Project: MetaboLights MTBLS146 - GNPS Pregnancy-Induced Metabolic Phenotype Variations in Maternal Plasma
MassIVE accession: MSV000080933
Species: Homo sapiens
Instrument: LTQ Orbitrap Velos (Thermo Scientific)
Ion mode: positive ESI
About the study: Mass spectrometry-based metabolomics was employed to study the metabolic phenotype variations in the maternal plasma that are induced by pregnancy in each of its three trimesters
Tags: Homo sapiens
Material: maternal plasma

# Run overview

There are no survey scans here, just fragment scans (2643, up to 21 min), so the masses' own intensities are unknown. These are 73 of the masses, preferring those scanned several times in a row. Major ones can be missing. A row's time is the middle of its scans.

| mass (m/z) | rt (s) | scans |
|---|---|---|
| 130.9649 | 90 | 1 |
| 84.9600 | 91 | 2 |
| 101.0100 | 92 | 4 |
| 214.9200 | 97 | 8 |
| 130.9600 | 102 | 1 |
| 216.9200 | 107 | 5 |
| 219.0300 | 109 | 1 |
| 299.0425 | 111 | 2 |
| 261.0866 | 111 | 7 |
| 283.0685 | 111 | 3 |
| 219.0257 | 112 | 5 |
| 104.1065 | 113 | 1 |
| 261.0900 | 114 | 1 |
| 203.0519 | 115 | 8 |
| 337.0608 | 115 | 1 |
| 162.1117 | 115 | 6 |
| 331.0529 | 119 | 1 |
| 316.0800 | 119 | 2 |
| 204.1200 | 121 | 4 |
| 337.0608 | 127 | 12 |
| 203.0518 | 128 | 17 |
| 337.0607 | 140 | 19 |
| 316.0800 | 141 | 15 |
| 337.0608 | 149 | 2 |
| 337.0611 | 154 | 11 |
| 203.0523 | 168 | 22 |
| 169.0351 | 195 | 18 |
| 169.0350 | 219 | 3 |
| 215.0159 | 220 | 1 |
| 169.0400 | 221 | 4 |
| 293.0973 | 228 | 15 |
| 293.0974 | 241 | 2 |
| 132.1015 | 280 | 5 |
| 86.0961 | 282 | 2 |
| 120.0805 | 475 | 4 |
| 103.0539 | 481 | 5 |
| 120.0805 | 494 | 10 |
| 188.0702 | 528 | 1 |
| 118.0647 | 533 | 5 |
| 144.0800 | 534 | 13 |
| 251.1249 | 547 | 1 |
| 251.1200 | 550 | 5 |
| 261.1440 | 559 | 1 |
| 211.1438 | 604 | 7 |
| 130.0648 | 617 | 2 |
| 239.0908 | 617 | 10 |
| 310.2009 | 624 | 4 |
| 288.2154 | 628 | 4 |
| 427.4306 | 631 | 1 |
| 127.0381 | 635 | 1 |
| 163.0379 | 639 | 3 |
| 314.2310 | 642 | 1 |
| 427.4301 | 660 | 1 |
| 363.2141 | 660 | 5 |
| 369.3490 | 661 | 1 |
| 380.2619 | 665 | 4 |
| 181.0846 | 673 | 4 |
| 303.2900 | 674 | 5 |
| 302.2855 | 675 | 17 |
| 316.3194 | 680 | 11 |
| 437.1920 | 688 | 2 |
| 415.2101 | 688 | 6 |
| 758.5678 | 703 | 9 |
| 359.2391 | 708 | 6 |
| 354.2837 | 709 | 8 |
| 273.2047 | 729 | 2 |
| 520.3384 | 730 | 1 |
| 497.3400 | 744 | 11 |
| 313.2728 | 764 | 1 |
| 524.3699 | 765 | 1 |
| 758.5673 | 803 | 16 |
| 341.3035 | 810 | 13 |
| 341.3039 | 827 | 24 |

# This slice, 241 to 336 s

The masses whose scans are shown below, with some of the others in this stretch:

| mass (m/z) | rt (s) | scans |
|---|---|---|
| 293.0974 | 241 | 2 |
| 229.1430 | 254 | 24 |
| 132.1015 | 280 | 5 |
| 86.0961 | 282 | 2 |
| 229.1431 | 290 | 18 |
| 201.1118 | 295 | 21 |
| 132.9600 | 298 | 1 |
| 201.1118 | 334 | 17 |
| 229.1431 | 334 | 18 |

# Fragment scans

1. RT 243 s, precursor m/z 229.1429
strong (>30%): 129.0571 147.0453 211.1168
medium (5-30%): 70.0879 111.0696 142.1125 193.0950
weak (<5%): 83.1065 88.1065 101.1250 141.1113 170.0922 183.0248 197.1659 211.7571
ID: Tentative composition C12H21O4+. This scan alone may not settle the call. Much of the strong signal is not assigned to this ion.

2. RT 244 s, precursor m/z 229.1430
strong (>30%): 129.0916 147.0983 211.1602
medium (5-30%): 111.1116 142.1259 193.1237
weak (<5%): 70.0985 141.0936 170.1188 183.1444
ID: Tentative composition C12H21O4+. This scan alone may not settle the call. Much of the strong signal is not assigned to this ion.

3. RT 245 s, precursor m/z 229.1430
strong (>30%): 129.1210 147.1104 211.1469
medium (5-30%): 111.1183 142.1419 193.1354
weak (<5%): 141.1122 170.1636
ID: Tentative composition C12H21O4+. This scan alone may not settle the call. Much of the strong signal is not assigned to this ion.

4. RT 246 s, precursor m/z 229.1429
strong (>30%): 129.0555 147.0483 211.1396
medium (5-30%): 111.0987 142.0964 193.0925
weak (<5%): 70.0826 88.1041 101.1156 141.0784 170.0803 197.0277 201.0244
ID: Tentative composition C12H21O4+. This scan alone may not settle the call. Much of the strong signal is not assigned to this ion.

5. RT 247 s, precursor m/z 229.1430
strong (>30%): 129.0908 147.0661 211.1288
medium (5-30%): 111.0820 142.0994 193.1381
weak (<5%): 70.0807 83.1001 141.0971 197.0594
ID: Tentative composition C12H21O4+. This scan alone may not settle the call.

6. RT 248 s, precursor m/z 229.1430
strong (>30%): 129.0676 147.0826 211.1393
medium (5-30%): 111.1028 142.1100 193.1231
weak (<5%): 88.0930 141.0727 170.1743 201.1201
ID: Tentative composition C12H21O4+. This scan alone may not settle the call. Much of the strong signal is not assigned to this ion.

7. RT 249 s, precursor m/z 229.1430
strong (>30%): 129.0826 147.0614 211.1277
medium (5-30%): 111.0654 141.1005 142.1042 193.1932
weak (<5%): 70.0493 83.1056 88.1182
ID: Tentative composition C12H21O4+. This scan alone may not settle the call. Much of the strong signal is not assigned to this ion.

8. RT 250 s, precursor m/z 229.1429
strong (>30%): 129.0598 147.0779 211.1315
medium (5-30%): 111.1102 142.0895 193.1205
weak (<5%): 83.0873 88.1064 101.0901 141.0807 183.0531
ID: Likely formula C12H20O4 ([M+H]+, ion C12H21O4+).
Peaks:
  193.1205: C12H17O2+ (2 H2O lost)
  211.1315: C12H19O3+ (H2O lost)

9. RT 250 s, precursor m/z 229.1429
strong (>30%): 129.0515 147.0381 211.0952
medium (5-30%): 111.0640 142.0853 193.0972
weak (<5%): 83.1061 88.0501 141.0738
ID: Tentative composition C12H21O4+. This scan alone may not settle the call. Much of the strong signal is not assigned to this ion.

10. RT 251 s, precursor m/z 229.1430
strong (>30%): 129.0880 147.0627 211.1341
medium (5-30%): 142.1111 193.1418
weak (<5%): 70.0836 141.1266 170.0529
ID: Tentative composition C12H21O4+. This scan alone may not settle the call.

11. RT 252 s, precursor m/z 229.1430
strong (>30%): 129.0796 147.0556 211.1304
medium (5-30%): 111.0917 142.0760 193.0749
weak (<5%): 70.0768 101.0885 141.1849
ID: Likely formula C12H20O4 ([M+H]+, ion C12H21O4+). Much of the strong signal is not assigned to this ion.

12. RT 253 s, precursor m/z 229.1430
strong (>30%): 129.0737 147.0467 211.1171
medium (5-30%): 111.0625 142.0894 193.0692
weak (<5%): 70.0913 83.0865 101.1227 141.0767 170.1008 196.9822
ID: Ion formula C12H21O4+; adduct and structure open. This scan alone may not settle the call. Much of the strong signal is not assigned to this ion.

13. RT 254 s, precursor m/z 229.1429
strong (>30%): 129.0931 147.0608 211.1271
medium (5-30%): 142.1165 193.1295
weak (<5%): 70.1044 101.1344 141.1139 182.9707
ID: Tentative composition C12H21O4+. This scan alone may not settle the call. Much of the strong signal is not assigned to this ion.

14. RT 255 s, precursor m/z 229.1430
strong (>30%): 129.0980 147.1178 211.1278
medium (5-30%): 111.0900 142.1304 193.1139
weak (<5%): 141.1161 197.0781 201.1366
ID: Tentative composition C12H21O4+. This scan alone may not settle the call. Much of the strong signal is not assigned to this ion.

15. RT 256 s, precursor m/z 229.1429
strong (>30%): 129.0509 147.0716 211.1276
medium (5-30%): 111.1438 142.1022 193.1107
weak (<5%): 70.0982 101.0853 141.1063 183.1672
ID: Tentative composition C12H21O4+. This scan alone may not settle the call. Much of the strong signal is not assigned to this ion.

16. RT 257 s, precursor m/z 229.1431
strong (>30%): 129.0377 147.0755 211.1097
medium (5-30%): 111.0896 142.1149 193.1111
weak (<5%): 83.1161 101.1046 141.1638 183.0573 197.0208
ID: Tentative composition C12H21O4+. This scan alone may not settle the call. Much of the strong signal is not assigned to this ion.

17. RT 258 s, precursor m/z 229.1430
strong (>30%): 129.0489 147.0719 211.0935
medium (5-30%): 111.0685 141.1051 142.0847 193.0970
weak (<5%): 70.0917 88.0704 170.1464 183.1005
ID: Tentative composition C12H21O4+. This scan alone may not settle the call. Much of the strong signal is not assigned to this ion.

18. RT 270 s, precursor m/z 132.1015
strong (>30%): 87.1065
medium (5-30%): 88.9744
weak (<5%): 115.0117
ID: Tentative composition C6H14NO2+. Much of the strong signal is not assigned to this ion.

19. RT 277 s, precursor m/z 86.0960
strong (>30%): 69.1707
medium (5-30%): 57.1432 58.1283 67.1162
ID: Tentative composition C5H12N+. This scan alone may not settle the call. Much of the strong signal is not assigned to this ion.

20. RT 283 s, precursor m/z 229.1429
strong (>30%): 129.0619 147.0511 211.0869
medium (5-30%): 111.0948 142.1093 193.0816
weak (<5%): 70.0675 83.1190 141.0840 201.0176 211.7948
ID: Tentative composition C12H21O4+. This scan alone may not settle the call. Much of the strong signal is not assigned to this ion.

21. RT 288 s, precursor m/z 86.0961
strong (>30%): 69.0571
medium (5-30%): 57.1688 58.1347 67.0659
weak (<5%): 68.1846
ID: Tentative composition C5H12N+. This scan alone may not settle the call.

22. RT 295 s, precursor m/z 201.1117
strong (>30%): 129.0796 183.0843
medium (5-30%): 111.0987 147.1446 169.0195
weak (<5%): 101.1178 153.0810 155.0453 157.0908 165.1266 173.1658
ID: Tentative composition C10H17O4+. This scan alone may not settle the call. Much of the strong signal is not assigned to this ion.

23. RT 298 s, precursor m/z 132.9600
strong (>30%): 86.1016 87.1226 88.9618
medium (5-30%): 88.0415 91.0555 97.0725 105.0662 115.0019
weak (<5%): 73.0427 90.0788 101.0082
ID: Likely inorganic or metal-containing ion. This scan alone may not settle the call.

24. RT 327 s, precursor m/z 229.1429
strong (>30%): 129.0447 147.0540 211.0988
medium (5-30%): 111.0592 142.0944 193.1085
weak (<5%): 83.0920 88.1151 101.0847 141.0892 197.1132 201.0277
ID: Tentative composition C12H21O4+. This scan alone may not settle the call. Much of the strong signal is not assigned to this ion.

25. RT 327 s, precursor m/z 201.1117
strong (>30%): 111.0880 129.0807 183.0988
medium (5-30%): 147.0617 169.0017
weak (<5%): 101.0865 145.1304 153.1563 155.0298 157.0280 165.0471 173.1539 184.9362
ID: Tentative composition C10H17O4+. This scan alone may not settle the call. Much of the strong signal is not assigned to this ion.

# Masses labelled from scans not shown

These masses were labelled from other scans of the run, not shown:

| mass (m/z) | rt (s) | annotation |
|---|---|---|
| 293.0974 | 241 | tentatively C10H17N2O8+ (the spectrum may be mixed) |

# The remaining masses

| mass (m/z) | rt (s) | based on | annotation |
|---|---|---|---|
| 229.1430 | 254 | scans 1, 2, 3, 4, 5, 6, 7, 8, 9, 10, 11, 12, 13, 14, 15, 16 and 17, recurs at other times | probably C12H20O4 [M+H]+ (perhaps background, or a peak's tail) |
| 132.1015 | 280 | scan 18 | tentatively C6H14NO2+ (the spectrum may be mixed) |
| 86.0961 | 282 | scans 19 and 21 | tentatively C5H12N+ (the spectrum may be mixed) |
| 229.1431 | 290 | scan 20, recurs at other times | tentatively C12H21O4+ (the spectrum may be mixed) (perhaps background, or a peak's tail) |
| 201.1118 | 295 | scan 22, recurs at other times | tentatively C10H17O4+ (the spectrum may be mixed) (perhaps background, or a peak's tail) |
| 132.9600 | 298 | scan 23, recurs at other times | probably an inorganic or metal-containing ion (perhaps background, or a peak's tail) |
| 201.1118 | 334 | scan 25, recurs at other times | tentatively C10H17O4+ (the spectrum may be mixed) (perhaps background, or a peak's tail) |
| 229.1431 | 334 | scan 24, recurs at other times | tentatively C12H21O4+ (the spectrum may be mixed) (perhaps background, or a peak's tail) |